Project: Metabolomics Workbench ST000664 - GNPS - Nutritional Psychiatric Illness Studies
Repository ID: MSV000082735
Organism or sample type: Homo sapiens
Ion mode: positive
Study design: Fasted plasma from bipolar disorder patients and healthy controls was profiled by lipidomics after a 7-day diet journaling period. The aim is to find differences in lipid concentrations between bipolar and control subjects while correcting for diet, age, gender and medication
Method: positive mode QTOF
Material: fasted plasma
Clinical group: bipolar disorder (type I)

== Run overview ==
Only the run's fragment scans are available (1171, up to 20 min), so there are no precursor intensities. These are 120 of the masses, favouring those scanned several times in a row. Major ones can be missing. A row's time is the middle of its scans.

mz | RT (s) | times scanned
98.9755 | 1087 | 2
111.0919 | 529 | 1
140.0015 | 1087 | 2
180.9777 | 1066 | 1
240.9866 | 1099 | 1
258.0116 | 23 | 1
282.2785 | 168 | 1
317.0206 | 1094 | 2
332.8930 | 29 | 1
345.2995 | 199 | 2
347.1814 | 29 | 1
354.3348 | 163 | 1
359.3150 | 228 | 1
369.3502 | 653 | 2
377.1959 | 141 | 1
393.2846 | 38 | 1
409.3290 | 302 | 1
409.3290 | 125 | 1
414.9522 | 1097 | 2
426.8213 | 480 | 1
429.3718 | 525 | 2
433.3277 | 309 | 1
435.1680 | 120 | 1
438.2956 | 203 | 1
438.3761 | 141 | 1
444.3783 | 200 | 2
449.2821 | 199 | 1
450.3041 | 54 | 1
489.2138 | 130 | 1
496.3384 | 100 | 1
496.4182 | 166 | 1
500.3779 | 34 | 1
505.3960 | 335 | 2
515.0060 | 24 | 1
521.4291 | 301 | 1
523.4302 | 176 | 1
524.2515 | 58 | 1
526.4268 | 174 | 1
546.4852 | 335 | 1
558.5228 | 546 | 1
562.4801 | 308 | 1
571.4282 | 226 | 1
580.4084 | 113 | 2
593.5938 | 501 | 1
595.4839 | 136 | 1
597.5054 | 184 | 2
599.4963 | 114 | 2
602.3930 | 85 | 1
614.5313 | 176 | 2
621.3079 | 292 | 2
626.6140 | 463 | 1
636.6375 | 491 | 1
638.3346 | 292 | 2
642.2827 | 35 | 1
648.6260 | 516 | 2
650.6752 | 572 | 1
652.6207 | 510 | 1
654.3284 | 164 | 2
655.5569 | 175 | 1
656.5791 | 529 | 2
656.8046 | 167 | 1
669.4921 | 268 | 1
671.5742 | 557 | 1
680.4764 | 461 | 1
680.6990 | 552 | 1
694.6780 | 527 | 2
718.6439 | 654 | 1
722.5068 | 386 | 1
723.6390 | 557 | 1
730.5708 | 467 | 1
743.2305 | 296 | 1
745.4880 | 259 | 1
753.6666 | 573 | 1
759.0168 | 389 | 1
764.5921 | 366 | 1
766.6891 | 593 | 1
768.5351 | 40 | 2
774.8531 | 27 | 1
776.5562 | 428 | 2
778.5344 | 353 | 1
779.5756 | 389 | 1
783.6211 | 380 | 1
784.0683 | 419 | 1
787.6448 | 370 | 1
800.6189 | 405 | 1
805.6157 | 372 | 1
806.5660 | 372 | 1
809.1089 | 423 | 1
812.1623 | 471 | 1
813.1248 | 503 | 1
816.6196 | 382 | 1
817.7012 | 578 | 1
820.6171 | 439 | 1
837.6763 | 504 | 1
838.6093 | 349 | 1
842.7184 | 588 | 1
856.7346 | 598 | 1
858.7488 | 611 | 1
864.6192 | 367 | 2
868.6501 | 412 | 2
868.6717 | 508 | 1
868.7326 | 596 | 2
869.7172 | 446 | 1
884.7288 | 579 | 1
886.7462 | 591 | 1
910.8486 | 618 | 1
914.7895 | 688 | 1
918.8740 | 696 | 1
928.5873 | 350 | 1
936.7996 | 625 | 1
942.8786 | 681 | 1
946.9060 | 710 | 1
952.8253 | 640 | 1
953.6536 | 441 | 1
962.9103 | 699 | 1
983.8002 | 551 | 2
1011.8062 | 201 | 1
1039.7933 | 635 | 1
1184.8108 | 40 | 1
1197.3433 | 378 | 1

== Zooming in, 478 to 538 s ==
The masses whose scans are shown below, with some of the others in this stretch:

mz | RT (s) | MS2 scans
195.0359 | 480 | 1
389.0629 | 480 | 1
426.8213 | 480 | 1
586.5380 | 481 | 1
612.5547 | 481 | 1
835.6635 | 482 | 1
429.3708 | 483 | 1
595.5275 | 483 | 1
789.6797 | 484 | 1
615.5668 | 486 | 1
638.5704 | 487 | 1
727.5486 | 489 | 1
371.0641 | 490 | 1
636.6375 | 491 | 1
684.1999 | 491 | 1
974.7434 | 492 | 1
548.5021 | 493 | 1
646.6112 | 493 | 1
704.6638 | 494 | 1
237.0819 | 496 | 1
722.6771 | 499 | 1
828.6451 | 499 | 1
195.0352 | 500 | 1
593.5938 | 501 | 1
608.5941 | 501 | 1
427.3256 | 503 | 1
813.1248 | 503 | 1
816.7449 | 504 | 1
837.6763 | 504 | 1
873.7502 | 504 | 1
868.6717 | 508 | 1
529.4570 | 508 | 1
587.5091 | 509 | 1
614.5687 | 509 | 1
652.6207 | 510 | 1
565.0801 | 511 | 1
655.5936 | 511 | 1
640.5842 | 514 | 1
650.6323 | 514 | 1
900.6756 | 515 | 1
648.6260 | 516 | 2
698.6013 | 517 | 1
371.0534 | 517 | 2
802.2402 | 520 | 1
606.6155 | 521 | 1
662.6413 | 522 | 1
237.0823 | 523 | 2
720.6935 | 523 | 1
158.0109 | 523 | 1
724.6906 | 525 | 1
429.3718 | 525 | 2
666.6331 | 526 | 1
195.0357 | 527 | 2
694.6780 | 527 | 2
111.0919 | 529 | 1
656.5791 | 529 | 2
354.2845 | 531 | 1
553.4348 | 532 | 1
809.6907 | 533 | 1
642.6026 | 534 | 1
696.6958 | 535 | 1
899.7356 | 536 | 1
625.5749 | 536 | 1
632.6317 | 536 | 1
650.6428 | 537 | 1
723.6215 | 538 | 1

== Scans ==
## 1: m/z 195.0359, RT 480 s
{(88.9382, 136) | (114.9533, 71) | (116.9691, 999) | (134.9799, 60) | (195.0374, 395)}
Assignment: Likely inorganic or metal-containing ion. Estimated probability 0.80.

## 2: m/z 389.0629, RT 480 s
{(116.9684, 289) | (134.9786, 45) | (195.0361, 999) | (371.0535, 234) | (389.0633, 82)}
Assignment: The ion at 195.0361 would be the monomer if this is a proton-bound dimer. Losses from the precursor: H2O to 371.0535.

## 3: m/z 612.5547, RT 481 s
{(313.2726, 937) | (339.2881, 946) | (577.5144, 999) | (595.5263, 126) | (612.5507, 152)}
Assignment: diacylglycerol; DG 16:0_18:1; C37H70O5; [M+NH4]+.
Annotated peaks:
m/z 313.2726 C19H37O3+
m/z 339.2881 C21H39O3+
m/z 595.5263 C37H71O5+
m/z 612.5507 C37H74NO5+ (precursor)

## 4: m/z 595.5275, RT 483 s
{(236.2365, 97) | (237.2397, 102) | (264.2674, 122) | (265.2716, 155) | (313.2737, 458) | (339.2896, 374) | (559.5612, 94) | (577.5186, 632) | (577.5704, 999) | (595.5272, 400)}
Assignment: Elutes with scan 3, and together they fit one molecule, C37H70O5, as [M+NH4]+ there and [M+H]+ here. That would make the ion C37H71O5+.
Annotated peaks:
m/z 313.2737 C19H37O3+
m/z 339.2896 C21H39O3+
m/z 577.5186 C37H69O4+
m/z 595.5272 C37H71O5+ (precursor)

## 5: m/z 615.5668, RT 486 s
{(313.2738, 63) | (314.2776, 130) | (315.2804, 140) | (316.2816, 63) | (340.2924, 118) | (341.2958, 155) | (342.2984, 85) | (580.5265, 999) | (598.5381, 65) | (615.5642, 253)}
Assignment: Ranked ion formulas (unconfirmed): C36H75N2O5+, score 0.46.

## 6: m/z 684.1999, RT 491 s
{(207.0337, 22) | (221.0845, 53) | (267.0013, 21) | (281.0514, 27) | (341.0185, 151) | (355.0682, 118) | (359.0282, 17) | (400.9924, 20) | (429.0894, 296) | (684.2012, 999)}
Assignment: Likely siloxane background ion. Estimated probability 0.95.

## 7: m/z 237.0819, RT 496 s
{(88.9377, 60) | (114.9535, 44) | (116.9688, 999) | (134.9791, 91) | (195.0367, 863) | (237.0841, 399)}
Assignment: Likely inorganic or metal-containing ion. Estimated probability 0.93.

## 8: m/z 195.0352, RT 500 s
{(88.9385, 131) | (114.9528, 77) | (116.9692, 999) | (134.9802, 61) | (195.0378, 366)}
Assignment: Likely inorganic or metal-containing ion. Estimated probability 0.80.

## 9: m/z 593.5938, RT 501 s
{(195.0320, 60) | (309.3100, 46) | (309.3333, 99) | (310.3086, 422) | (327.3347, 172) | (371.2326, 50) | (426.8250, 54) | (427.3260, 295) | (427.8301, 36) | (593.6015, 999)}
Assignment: Likely formula C38H76N2O2 ([M+H]+, ion C38H77N2O2+).

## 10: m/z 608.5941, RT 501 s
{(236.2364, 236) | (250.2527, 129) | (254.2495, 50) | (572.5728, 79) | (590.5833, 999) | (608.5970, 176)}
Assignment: Tentatively the lipid Cer 39:1;O2 (C39H77NO3, [M+H]+). Estimated probability 0.62.
Annotated peaks:
m/z 236.2364 C16H30N+
m/z 250.2527 C17H32N+
m/z 254.2495 C16H32NO+
m/z 572.5728 C39H74NO+
m/z 590.5833 C39H76NO2+
m/z 608.5970 C39H78NO3+ (precursor)

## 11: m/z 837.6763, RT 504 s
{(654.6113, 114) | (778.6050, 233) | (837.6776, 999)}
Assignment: Probably SM 42:1;O2, C47H95N2O6P, as [M+Na]+. Estimated probability 0.83.
Annotated peaks:
m/z 778.6050 C44H86NNaO6P+
m/z 837.6776 C47H95N2NaO6P+ (precursor)

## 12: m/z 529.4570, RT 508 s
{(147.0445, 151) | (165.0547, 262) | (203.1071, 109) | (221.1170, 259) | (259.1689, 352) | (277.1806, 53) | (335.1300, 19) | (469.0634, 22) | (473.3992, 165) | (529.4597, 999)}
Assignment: Tentatively CCCCCCCCCCCCCCCCCCOC(=O)C=Cc1cc(C(C)(C)C)c(O)c(C(C)(C)C)c1 or a related isomer (C35H60O3, [M+H]+). Estimated probability 0.68.
Annotated peaks:
m/z 147.0445 C9H7O2+
m/z 165.0547 C9H9O3+
m/z 203.1071 C13H15O2+
m/z 221.1170 C13H17O3+
m/z 259.1689 C17H23O2+
m/z 277.1806 C17H25O3+
m/z 473.3992 C31H53O3+
m/z 529.4597 C35H61O3+ (precursor)

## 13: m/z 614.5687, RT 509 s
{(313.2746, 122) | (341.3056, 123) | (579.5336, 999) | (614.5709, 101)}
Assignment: Likely formula C37H72O5 ([M+NH4]+, ion C37H76NO5+). Estimated probability 0.89. Class: Glycerolipids.
Annotated peaks:
m/z 313.2746 C19H37O3+
m/z 341.3056 C21H41O3+
m/z 579.5336 C37H71O4+
m/z 614.5709 C37H76NO5+ (precursor)

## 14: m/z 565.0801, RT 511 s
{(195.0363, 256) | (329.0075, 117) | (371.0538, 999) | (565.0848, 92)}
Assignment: Ranked ion formulas (unconfirmed): C27H22N2O8PS+, score 0.13.

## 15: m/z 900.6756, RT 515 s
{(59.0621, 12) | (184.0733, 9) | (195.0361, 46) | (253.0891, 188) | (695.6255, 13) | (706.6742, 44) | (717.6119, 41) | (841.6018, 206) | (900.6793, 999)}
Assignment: Ion formula probably C52H96NNaO7P+.

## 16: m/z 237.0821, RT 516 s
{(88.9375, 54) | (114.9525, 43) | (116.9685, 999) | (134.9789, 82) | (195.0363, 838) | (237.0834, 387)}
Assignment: Likely inorganic or metal-containing ion. Estimated probability 0.93.

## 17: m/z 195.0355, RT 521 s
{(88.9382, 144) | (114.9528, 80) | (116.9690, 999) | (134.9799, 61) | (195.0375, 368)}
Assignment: Likely inorganic or metal-containing ion. Estimated probability 0.80.

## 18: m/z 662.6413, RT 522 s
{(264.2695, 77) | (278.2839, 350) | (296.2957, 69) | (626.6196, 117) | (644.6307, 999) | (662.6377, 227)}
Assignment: Tentatively the lipid Cer 43:2;O2 (C43H83NO3, [M+H]+). Estimated probability 0.59.
Annotated peaks:
m/z 264.2695 C18H34N+
m/z 278.2839 C19H36N+
m/z 296.2957 C19H38NO+
m/z 626.6196 C43H80NO+
m/z 644.6307 C43H82NO2+
m/z 662.6377 C43H84NO3+ (precursor)

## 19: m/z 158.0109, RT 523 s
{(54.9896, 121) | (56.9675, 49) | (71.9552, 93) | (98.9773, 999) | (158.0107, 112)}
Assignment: Likely inorganic or metal-containing ion. Estimated probability 0.80.

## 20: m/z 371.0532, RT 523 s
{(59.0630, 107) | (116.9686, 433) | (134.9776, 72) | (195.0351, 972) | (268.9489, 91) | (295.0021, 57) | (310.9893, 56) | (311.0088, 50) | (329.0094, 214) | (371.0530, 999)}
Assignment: Likely metal adduct ion. Estimated probability 0.78.

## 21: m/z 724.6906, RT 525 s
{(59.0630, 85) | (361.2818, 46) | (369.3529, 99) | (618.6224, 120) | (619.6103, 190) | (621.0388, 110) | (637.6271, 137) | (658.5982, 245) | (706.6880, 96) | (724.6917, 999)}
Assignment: Ion formula probably C49H90NO2+. Estimated probability 0.63.
Annotated peaks:
m/z 369.3529 C27H45+
m/z 618.6224 C41H80NO2+
m/z 637.6271 C45H81O+
m/z 706.6880 C49H88NO+
m/z 724.6917 C49H90NO2+ (precursor)

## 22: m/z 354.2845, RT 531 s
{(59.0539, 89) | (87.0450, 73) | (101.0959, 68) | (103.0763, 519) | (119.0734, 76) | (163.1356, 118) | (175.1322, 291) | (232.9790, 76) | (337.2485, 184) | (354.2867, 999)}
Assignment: Ion formula probably C17H40NO6+. Estimated probability 0.86. Class: Organooxygen compounds.
Annotated peaks:
m/z 87.0450 C4H7O2+
m/z 101.0959 C6H13O+
m/z 103.0763 C5H11O2+
m/z 175.1322 C9H19O3+
m/z 354.2867 C17H40NO6+ (precursor)

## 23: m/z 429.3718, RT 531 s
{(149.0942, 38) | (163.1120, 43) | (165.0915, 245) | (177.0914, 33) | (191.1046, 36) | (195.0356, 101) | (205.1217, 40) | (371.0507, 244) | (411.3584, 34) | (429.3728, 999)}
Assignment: Composition C29H49O2+; not identified further. A better scan would help confirm this.

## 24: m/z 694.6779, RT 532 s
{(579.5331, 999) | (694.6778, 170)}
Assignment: Likely inorganic or metal-containing ion. Estimated probability 0.80.

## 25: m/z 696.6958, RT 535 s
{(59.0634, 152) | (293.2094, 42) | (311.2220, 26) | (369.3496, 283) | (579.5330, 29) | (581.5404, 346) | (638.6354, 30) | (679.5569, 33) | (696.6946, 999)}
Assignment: Likely inorganic or metal-containing ion. A better scan would help confirm this. Estimated probability 0.75.

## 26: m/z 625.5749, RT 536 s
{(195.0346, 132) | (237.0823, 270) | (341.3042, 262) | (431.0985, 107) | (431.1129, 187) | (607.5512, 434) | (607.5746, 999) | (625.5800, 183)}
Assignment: Composition C39H77O5+; not identified further. Much of the strong signal is not assigned to this ion.

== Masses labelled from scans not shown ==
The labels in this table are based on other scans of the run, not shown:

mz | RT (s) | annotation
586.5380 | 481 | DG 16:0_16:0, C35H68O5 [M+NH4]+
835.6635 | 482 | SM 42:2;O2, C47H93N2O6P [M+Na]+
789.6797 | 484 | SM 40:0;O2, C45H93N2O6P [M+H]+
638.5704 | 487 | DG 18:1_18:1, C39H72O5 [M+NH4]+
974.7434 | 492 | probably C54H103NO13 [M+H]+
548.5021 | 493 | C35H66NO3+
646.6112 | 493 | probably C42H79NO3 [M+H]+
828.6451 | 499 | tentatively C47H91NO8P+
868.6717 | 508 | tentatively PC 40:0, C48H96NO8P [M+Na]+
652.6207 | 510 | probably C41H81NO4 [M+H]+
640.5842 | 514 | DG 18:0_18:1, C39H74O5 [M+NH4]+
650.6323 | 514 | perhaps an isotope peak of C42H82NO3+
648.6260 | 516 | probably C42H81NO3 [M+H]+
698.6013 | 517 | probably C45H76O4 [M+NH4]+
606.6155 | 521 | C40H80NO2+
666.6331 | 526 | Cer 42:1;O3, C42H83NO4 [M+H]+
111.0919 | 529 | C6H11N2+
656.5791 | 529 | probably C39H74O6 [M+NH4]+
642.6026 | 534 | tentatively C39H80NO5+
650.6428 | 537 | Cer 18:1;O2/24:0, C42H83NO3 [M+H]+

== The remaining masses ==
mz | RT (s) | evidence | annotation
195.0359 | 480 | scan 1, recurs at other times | probably an inorganic or metal-containing ion (perhaps background, or a peak's tail)
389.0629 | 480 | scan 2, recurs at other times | not assigned (perhaps background, or a peak's tail)
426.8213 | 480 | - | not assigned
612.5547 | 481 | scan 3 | DG 16:0_18:1, C37H70O5 [M+NH4]+
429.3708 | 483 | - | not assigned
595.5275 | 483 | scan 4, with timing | probably [M+H]+ of the molecule that gives 612.5547 (DG 16:0_18:1)
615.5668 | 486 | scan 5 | not assigned
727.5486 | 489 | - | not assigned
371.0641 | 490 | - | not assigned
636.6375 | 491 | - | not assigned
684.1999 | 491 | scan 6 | probably a siloxane background ion
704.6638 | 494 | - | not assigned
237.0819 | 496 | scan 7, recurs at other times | probably an inorganic or metal-containing ion (perhaps background, or a peak's tail)
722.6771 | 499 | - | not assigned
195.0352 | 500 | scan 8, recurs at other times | probably an inorganic or metal-containing ion (perhaps background, or a peak's tail)
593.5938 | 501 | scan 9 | probably C38H76N2O2 [M+H]+
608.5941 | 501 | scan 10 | tentatively Cer 39:1;O2, C39H77NO3 [M+H]+
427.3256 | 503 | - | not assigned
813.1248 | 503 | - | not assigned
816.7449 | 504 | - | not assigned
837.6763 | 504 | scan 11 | likely SM 42:1;O2, C47H95N2O6P [M+Na]+
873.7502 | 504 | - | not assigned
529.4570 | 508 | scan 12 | tentatively CCCCCCCCCCCCCCCCCCOC(=O)C=Cc1cc(C(C)(C)C)c(O)c(C(C)(C)C)c1 or an isomer, C35H60O3 [M+H]+, usually a lab contaminant
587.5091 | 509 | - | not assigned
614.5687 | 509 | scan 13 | probably C37H72O5 [M+NH4]+
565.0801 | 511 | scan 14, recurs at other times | not assigned (perhaps background, or a peak's tail)
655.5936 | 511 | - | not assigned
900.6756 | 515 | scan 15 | tentatively C52H96NNaO7P+
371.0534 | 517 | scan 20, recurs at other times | probably a metal adduct ion (perhaps background, or a peak's tail)
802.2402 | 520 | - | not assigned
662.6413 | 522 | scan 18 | tentatively Cer 43:2;O2, C43H83NO3 [M+H]+
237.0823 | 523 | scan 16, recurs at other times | probably an inorganic or metal-containing ion (perhaps background, or a peak's tail)
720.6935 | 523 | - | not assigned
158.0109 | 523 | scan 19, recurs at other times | probably an inorganic or metal-containing ion (perhaps background, or a peak's tail)
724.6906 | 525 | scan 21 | tentatively C49H90NO2+
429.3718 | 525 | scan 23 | probably C29H49O2+
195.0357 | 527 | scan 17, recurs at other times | probably an inorganic or metal-containing ion (perhaps background, or a peak's tail)
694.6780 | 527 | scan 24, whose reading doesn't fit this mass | not assigned
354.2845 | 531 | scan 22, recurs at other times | tentatively C17H40NO6+ (perhaps background, or a peak's tail)
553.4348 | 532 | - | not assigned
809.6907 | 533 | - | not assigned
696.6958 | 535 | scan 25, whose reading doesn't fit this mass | not assigned
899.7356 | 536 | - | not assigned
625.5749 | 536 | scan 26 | probably C39H77O5+ (the spectrum may be mixed)
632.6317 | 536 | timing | probably [M+H-H2O]+ of the molecule that gives 650.6428 (Cer 18:1;O2/24:0)
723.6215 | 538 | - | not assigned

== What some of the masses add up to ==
- At 481 s, 2 masses probably come from one molecule, DG 16:0_18:1 (C37H70O5): 612.5547 [M+NH4]+ and 595.5275 [M+H]+.
- At 537 s, 2 masses probably come from one molecule, Cer 18:1;O2/24:0 (C42H83NO3): 650.6428 [M+H]+ and 632.6317 [M+H-H2O]+.